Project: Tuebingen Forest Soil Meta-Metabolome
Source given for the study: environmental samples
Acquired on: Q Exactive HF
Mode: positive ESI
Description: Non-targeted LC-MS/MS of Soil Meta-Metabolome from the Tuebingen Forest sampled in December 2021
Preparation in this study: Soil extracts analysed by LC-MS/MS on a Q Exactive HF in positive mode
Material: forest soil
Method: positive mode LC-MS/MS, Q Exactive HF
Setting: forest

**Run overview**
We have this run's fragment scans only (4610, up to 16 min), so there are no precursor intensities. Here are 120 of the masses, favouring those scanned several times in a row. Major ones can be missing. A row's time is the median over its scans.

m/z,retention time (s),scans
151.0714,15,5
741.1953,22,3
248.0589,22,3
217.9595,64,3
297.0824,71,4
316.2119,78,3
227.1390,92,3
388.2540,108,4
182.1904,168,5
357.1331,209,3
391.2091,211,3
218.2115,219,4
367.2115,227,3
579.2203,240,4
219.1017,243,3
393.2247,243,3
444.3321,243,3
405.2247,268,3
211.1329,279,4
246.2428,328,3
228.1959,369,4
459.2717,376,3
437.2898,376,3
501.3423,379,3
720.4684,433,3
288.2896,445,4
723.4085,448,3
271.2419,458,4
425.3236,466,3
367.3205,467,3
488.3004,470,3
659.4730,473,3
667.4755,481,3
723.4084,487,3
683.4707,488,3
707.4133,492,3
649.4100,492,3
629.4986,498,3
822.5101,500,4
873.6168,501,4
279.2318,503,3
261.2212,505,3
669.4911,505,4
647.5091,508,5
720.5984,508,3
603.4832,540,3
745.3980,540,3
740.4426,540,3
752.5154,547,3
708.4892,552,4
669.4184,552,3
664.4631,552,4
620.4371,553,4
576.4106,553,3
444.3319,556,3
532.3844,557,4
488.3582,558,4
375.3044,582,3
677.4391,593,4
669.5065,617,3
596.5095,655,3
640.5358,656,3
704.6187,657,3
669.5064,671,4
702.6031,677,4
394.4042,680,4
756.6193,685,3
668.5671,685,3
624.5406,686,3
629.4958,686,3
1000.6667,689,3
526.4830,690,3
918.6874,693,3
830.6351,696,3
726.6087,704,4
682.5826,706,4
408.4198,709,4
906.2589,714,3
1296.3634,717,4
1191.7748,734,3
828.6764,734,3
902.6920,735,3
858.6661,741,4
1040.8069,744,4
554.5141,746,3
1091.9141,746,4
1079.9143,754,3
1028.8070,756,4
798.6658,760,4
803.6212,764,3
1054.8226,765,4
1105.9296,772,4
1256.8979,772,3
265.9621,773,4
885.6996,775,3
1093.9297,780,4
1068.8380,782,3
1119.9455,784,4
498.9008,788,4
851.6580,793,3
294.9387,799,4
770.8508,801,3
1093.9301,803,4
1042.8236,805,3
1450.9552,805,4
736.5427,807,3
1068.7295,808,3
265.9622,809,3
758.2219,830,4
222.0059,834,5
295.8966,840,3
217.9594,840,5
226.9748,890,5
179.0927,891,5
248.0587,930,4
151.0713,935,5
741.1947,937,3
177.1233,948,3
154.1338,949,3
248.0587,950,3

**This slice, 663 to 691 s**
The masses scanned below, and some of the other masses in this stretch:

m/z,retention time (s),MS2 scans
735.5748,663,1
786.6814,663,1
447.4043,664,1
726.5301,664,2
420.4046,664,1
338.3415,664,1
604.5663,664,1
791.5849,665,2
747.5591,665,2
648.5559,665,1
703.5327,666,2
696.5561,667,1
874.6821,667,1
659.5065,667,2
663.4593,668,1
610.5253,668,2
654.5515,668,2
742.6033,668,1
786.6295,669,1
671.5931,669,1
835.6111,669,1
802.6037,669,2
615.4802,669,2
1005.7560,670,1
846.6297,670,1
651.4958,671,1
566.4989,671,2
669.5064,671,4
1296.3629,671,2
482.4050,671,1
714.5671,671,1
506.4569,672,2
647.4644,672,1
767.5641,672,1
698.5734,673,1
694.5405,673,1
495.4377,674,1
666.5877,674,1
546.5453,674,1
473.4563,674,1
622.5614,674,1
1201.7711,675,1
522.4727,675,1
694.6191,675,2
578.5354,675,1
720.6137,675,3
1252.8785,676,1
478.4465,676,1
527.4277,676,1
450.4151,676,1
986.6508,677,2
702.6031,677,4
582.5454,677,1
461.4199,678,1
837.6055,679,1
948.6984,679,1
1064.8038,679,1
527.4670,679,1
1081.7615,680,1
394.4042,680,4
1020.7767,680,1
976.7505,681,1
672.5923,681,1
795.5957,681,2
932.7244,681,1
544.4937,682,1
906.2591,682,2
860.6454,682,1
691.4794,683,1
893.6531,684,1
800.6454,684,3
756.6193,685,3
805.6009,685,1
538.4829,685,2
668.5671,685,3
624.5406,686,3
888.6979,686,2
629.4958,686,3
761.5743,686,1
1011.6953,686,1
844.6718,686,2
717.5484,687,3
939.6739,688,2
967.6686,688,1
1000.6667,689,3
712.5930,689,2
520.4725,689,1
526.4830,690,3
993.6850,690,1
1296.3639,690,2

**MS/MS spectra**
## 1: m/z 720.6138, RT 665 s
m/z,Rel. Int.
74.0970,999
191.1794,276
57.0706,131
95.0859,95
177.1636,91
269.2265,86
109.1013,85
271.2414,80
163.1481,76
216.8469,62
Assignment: Ion formula probably C44H82NO6+. This ion alone may not settle the call. (p = 0.68).
Assigned peaks: 271.2414 C20H31+; 269.2265 C20H29+; 191.1794 C14H23+; 177.1636 C13H21+; 163.1481 C12H19+; 109.1013 C8H13+; 95.0859 C7H11+; 74.0970 C4H12N+; 57.0706 C4H9+

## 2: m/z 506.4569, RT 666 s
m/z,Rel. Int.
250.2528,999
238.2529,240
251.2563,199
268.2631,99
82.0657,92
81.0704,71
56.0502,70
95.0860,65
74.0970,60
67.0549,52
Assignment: Likely the lipid Cer 32:2;O3 (C32H61NO4, [M+H-H2O]+). (p = 0.82).
Assigned peaks: 268.2631 C17H34NO+; 250.2528 C17H32N+; 238.2529 C16H32N+; 95.0860 C7H11+; 82.0657 C5H8N+; 81.0704 C6H9+; 74.0970 C4H12N+; 67.0549 C5H7+; 56.0502 C3H6N+

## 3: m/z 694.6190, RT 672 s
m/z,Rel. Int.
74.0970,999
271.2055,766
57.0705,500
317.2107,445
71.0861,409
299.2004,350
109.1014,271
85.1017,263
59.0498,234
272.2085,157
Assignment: Ion formula probably C39H84NO8+. This scan alone may not settle the call. (p = 0.86).
Assigned peaks: 271.2055 C19H27O+; 109.1014 C8H13+; 85.1017 C6H13+; 71.0861 C5H11+; 59.0498 C3H7O+; 57.0705 C4H9+

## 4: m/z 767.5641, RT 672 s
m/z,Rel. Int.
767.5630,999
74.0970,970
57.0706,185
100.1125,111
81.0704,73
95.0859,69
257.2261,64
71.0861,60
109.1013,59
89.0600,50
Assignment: Low-mass fragments fit 109.1013 C8H13+, 100.1125 C6H14N+, 95.0859 C7H11+, 89.0600 C4H9O2+, 81.0704 C6H9+, 74.0970 C4H12N+, 71.0861 C5H11+. No formula scored well. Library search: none.

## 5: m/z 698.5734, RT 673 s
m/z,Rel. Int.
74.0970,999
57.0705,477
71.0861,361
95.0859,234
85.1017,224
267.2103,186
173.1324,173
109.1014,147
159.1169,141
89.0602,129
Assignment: Low-mass fragments fit 173.1324 C13H17+, 109.1014 C8H13+, 95.0859 C7H11+, 89.0602 C4H9O2+, 85.1017 C6H13+, 74.0970 C4H12N+. No formula scored well. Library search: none.

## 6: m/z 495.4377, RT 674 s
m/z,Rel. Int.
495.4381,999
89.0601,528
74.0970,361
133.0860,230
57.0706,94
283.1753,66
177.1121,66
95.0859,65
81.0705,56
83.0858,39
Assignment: Ion C29H60NaO4+, likely [M+Na]+ of C29H60O4; structure open. (p = 0.92). Likely class: Fatty Acyls. This ion alone may not settle the call.
Assigned peaks: 495.4381 precursor; 95.0859 C7H11+; 83.0858 C6H11+; 81.0705 C6H9+; 57.0706 C4H9+

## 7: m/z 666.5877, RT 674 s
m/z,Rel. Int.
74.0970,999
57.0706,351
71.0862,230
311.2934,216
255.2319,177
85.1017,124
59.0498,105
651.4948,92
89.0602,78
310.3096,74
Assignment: Low-mass fragments fit 89.0602 C4H9O2+, 85.1017 C6H13+. No formula scored well. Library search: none.

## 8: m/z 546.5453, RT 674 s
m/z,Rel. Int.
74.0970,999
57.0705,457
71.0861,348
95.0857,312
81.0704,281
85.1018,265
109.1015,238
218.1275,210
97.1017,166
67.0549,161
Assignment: Low-mass fragments fit 109.1015 C8H13+, 97.1017 C7H13+, 95.0857 C7H11+, 81.0704 C6H9+, 74.0970 C4H12N+, 71.0861 C5H11+. No formula scored well. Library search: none.

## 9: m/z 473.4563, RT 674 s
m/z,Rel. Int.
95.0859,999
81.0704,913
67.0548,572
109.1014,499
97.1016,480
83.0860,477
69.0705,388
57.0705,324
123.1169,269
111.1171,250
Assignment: Comes out with scan 6, and the two masses fit one molecule, C29H60O4, as [M+Na]+ there and [M+H]+ here. The ion is then C29H61O4+.
Assigned peaks: 111.1171 C8H15+; 109.1014 C8H13+; 97.1016 C7H13+; 95.0859 C7H11+; 83.0860 C6H11+; 81.0704 C6H9+; 69.0705 C5H9+; 67.0548 C5H7+; 57.0705 C4H9+

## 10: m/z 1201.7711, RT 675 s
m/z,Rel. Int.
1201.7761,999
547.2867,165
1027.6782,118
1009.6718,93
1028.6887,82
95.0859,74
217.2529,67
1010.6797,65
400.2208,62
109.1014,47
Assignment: Low-mass fragments fit 109.1014 C8H13+, 95.0859 C7H11+. No formula scored well. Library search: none.

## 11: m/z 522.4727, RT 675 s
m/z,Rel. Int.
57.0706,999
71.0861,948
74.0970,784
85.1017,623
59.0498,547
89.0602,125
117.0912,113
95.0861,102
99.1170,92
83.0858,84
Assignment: The ion is C29H64NO6+. (p = 0.95).
Assigned peaks: 117.0912 C6H13O2+; 99.1170 C7H15+; 95.0861 C7H11+; 85.1017 C6H13+; 83.0858 C6H11+; 71.0861 C5H11+; 59.0498 C3H7O+; 57.0706 C4H9+

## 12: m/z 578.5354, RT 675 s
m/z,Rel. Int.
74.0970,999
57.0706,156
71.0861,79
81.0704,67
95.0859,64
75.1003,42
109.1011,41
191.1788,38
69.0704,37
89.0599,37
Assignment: Low-mass fragments fit 95.0859 C7H11+, 81.0704 C6H9+. No formula scored well. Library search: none.

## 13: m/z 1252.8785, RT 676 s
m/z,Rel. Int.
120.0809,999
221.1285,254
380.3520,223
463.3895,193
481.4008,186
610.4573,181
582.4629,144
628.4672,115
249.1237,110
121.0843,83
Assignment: Low-mass fragments fit 120.0809 C8H10N+. No formula scored well. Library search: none.

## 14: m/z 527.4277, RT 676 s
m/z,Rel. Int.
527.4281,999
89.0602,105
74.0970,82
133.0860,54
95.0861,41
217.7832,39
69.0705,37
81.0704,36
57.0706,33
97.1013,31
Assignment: Ion C29H60NaO6+, likely [M+Na]+ of C29H60O6; structure open. This ion alone may not settle the call. (p = 0.88).
Assigned peaks: 527.4281 precursor; 97.1013 C7H13+; 95.0861 C7H11+; 81.0704 C6H9+; 69.0705 C5H9+; 57.0706 C4H9+

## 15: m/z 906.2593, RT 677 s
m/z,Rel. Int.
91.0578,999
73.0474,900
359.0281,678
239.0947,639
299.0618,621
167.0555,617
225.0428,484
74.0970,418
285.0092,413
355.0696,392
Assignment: Likely siloxane background ion. (p = 0.95)

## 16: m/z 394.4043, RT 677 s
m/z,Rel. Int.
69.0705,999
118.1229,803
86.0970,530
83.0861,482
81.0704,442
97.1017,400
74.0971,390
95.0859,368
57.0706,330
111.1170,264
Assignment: Ion formula probably C26H52NO+. (p = 0.65).
Assigned peaks: 118.1229 C6H16NO+; 111.1170 C8H15+; 97.1017 C7H13+; 95.0859 C7H11+; 86.0970 C5H12N+; 83.0861 C6H11+; 81.0704 C6H9+; 74.0971 C4H12N+; 69.0705 C5H9+; 57.0706 C4H9+

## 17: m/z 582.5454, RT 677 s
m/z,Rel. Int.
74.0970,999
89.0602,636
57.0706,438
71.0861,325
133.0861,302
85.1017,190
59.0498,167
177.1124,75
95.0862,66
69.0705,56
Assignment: Ion formula probably C36H72NO4+. (p = 0.75).
Assigned peaks: 95.0862 C7H11+; 85.1017 C6H13+; 71.0861 C5H11+; 69.0705 C5H9+; 59.0498 C3H7O+; 57.0706 C4H9+

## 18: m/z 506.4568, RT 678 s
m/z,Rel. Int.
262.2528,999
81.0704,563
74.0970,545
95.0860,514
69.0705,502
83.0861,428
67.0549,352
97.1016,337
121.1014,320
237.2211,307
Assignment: Ion formula probably C32H60NO3+. (p = 0.81).
Assigned peaks: 262.2528 C18H32N+; 237.2211 C16H29O+; 97.1016 C7H13+; 95.0860 C7H11+; 83.0861 C6H11+; 81.0704 C6H9+; 74.0970 C4H12N+; 69.0705 C5H9+; 67.0549 C5H7+

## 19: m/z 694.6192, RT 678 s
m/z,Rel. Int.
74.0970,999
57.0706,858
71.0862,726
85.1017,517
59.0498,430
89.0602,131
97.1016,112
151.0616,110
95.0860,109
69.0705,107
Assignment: Ion formula probably C39H84NO8+. (p = 0.89).
Assigned peaks: 97.1016 C7H13+; 95.0860 C7H11+; 85.1017 C6H13+; 71.0862 C5H11+; 69.0705 C5H9+; 59.0498 C3H7O+; 57.0706 C4H9+

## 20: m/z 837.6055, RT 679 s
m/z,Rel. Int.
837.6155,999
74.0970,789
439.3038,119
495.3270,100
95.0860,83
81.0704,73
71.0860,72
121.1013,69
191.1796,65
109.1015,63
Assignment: Low-mass fragments fit 109.1015 C8H13+, 95.0860 C7H11+, 81.0704 C6H9+, 71.0860 C5H11+. No formula scored well. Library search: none.

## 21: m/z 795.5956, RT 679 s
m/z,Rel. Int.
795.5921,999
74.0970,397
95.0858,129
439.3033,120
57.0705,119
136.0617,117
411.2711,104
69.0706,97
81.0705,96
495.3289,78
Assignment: Low-mass fragments fit 136.0617 C5H6N5+, 95.0858 C7H11+, 74.0970 C4H12N+. No formula scored well. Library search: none.

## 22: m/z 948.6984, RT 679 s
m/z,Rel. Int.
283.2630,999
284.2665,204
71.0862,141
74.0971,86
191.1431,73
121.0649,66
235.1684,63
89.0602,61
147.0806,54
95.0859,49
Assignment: Low-mass fragments fit 121.0649 C8H9O+, 89.0602 C4H9O2+. No formula scored well. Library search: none.

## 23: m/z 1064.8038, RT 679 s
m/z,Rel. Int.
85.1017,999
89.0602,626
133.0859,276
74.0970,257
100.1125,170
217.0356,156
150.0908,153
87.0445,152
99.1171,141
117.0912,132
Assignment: Low-mass fragments fit 117.0912 C6H13O2+, 100.1125 C6H14N+, 99.1171 C7H15+, 89.0602 C4H9O2+, 87.0445 C4H7O2+, 85.1017 C6H13+. No formula scored well. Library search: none.

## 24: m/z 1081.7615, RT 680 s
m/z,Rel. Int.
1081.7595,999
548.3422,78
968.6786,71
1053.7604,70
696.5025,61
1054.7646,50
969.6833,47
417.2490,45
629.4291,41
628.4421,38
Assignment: No formula scored well. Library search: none.

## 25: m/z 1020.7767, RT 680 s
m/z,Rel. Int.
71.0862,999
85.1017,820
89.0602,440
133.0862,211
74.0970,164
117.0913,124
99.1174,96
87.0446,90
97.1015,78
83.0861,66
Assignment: Low-mass fragments fit 117.0913 C6H13O2+, 99.1174 C7H15+, 97.1015 C7H13+, 89.0602 C4H9O2+, 87.0446 C4H7O2+, 85.1017 C6H13+, 83.0861 C6H11+. No formula scored well. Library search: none.

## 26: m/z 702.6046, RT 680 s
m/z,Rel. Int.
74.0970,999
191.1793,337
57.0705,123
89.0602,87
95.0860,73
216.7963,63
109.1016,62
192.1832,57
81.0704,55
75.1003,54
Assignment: Ion formula probably C44H80NO5+. (p = 0.82).
Assigned peaks: 191.1793 C14H23+; 109.1016 C8H13+; 95.0860 C7H11+; 81.0704 C6H9+; 57.0705 C4H9+

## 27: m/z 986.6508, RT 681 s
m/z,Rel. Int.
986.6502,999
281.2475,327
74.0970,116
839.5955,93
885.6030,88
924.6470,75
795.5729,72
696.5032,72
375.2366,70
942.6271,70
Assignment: Low-mass fragments fit 74.0970 C4H12N+. No formula scored well. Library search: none.

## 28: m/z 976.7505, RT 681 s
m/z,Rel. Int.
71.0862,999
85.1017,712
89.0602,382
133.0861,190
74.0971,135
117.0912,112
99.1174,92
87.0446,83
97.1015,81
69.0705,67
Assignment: Low-mass fragments fit 117.0912 C6H13O2+, 99.1174 C7H15+, 97.1015 C7H13+, 89.0602 C4H9O2+, 87.0446 C4H7O2+, 85.1017 C6H13+. No formula scored well. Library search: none.

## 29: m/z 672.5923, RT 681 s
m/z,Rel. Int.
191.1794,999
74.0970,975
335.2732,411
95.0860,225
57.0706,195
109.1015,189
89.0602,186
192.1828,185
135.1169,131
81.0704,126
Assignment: The ion is C43H78NO4+. (p = 0.93).
Assigned peaks: 335.2732 C25H35+; 191.1794 C14H23+; 109.1015 C8H13+; 95.0860 C7H11+; 81.0704 C6H9+; 57.0706 C4H9+

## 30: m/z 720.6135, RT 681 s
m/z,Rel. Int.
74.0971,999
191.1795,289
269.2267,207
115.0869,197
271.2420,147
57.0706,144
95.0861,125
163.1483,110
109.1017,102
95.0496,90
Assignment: Ion formula probably C44H82NO6+. This ion alone may not settle the call. (p = 0.78).
Assigned peaks: 271.2420 C20H31+; 269.2267 C20H29+; 191.1795 C14H23+; 163.1483 C12H19+; 109.1017 C8H13+; 95.0861 C7H11+; 95.0496 C6H7O+; 74.0971 C4H12N+; 57.0706 C4H9+

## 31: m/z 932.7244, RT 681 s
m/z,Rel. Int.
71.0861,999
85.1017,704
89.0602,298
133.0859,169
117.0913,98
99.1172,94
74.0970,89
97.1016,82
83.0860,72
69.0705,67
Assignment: Ion C48H102NO15+, likely [M+NH4]+ of C48H98O15; structure open. (p = 0.82).
Assigned peaks: 117.0913 C6H13O2+; 99.1172 C7H15+; 97.1016 C7H13+; 89.0602 C4H9O2+; 85.1017 C6H13+; 83.0860 C6H11+; 71.0861 C5H11+; 69.0705 C5H9+
Ranked candidates for C48H98O15 [M+NH4]+: CCCCCCCCCCCCCCOCC(C)OCC(C)OCC(C)OCC(C)OCC(C)OCC(C)OCCOCCOCCOCCOCCOCCOCCOCCO (in silico) 0.13; other 0.87

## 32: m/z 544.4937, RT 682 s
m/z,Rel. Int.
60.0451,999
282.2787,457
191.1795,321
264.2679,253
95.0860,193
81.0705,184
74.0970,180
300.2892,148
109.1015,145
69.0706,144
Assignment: A weak lead: Cer 32:0;O4, C32H65NO5, [M+H]+. (p = 0.56).
Assigned peaks: 300.2892 C18H38NO2+; 282.2787 C18H36NO+; 264.2679 C18H34N+; 191.1795 C14H23+; 109.1015 C8H13+; 95.0860 C7H11+; 81.0705 C6H9+; 74.0970 C4H12N+; 69.0706 C5H9+; 60.0451 C2H6NO+

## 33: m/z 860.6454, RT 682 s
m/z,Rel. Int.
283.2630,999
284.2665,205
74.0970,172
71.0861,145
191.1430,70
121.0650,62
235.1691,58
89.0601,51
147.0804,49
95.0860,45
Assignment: Low-mass fragments fit 121.0650 C8H9O+, 89.0601 C4H9O2+. No formula scored well. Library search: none.

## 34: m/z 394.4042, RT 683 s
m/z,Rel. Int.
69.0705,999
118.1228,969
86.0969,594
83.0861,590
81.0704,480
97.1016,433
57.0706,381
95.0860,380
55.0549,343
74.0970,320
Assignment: Ion formula probably C26H52NO+. (p = 0.65).
Assigned peaks: 118.1228 C6H16NO+; 97.1016 C7H13+; 95.0860 C7H11+; 86.0969 C5H12N+; 83.0861 C6H11+; 81.0704 C6H9+; 74.0970 C4H12N+; 69.0705 C5H9+; 57.0706 C4H9+; 55.0549 C4H7+

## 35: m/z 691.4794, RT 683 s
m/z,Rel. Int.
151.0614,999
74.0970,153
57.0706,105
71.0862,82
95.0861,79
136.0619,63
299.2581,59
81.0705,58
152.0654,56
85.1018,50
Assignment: Low-mass fragments fit 151.0614 C6H7N4O+, 136.0619 C5H6N5+, 95.0861 C7H11+. No formula scored well. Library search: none.

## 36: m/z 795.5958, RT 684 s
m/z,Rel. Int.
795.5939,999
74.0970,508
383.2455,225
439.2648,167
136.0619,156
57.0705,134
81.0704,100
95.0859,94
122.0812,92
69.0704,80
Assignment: Low-mass fragments fit 136.0619 C5H6N5+, 122.0812 C4H12NO3+, 95.0859 C7H11+, 81.0704 C6H9+, 69.0704 C5H9+. No formula scored well. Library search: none.

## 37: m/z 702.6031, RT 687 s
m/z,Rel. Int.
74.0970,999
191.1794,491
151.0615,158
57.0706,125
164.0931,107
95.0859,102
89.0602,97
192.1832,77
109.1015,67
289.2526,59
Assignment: Ion formula probably C44H80NO5+. (p = 0.82).
Assigned peaks: 289.2526 C20H33O+; 191.1794 C14H23+; 109.1015 C8H13+; 95.0859 C7H11+; 57.0706 C4H9+

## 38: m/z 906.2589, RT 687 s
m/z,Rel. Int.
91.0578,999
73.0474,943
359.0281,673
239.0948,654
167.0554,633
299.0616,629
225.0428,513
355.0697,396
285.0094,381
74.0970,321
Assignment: Likely siloxane background ion. (p = 0.95)

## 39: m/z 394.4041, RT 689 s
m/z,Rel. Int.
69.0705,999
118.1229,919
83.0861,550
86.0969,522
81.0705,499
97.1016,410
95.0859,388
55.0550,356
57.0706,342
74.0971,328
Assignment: Ion formula probably C26H52NO+. (p = 0.65).
Assigned peaks: 118.1229 C6H16NO+; 97.1016 C7H13+; 95.0859 C7H11+; 86.0969 C5H12N+; 83.0861 C6H11+; 81.0705 C6H9+; 74.0971 C4H12N+; 69.0705 C5H9+; 57.0706 C4H9+; 55.0550 C4H7+

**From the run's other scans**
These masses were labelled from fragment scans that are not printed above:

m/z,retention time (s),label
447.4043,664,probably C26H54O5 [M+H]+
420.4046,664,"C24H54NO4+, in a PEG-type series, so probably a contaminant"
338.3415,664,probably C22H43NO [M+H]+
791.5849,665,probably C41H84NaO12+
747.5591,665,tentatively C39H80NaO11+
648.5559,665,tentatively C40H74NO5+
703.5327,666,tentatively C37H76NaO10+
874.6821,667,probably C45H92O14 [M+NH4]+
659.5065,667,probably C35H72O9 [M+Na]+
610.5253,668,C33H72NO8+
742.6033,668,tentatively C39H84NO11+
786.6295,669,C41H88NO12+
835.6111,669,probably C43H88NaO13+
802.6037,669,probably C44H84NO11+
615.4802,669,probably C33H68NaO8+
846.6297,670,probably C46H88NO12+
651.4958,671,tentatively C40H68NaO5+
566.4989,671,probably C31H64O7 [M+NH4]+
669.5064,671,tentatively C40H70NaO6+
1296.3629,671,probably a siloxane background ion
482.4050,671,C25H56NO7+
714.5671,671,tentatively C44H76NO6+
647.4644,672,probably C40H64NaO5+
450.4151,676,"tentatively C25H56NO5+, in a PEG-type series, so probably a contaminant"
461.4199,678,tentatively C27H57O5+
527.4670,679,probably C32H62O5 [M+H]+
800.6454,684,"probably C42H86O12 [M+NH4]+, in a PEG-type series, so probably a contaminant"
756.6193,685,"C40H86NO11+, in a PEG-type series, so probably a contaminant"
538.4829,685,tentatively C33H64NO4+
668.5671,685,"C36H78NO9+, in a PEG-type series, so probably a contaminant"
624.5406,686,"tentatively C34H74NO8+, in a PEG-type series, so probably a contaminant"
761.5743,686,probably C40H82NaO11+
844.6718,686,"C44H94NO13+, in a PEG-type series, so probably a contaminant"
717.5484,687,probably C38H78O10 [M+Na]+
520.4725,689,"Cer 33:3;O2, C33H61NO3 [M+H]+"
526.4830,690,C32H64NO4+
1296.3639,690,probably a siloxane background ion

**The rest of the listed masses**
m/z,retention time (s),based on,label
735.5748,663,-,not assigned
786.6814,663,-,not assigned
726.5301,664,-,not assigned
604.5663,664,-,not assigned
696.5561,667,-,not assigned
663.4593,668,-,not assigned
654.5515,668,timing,probably [M+NH4]+ of the molecule that gives 659.5065 (C35H72O9)
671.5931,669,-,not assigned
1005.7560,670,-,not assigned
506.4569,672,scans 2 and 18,"likely Cer 32:2;O3, C32H61NO4 [M+H-H2O]+"
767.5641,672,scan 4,not assigned
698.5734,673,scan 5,not assigned
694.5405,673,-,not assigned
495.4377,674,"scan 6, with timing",probably [M+Na]+ of the molecule that gives 473.4563 (C29H60O4)
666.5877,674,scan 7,not assigned
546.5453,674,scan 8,not assigned
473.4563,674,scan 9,probably C29H60O4 [M+H]+
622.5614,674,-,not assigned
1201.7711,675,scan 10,not assigned
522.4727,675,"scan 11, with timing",probably [M+NH4]+ of the molecule that gives 527.4277 (C29H60O6)
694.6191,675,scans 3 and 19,tentatively C39H84NO8+
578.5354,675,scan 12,not assigned
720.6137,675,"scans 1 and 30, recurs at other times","tentatively C44H82NO6+ (perhaps background, or a peak's tail)"
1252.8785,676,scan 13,not assigned
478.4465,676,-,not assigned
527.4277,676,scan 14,probably C29H60O6 [M+Na]+
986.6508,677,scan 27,not assigned
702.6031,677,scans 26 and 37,tentatively C44H80NO5+
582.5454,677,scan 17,tentatively C36H72NO4+
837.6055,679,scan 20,not assigned
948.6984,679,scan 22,not assigned
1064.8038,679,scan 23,not assigned
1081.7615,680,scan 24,not assigned
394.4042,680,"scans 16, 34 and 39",tentatively C26H52NO+
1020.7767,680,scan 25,not assigned
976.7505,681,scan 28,not assigned
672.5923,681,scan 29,C43H78NO4+
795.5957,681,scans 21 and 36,not assigned
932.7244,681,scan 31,probably C48H98O15 [M+NH4]+
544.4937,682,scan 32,"tentatively Cer 32:0;O4, C32H65NO5 [M+H]+"
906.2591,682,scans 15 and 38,probably a siloxane background ion
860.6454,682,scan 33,not assigned
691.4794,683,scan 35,not assigned
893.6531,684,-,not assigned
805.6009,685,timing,"probably [M+Na]+ of the molecule that gives 800.6454 (C42H86O12), in a PEG-type series, so probably a contaminant"
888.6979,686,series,"likely an ethoxylated polymer, one of a series with steps of C2H4O"
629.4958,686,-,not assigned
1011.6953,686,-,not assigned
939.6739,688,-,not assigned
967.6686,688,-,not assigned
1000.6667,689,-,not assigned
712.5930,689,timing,probably [M+NH4]+ of the molecule that gives 717.5484 (C38H78O10)
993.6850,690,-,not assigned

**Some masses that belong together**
- At 667 s, 2 masses probably come from one molecule, C35H72O9: 659.5065 [M+Na]+ and 654.5515 [M+NH4]+.
- At 674 s, 2 masses probably come from one molecule, C29H60O4: 473.4563 [M+H]+ and 495.4377 [M+Na]+.
- At 676 s, 2 masses probably come from one molecule, C29H60O6: 527.4277 [M+Na]+ and 522.4727 [M+NH4]+.
- At 684 s, 2 masses probably come from one molecule, C42H86O12, in a PEG-type series, so probably a contaminant: 800.6454 [M+NH4]+ and 805.6009 [M+Na]+.
- At 687 s, 2 masses probably come from one molecule, C38H78O10: 717.5484 [M+Na]+ and 712.5930 [M+NH4]+.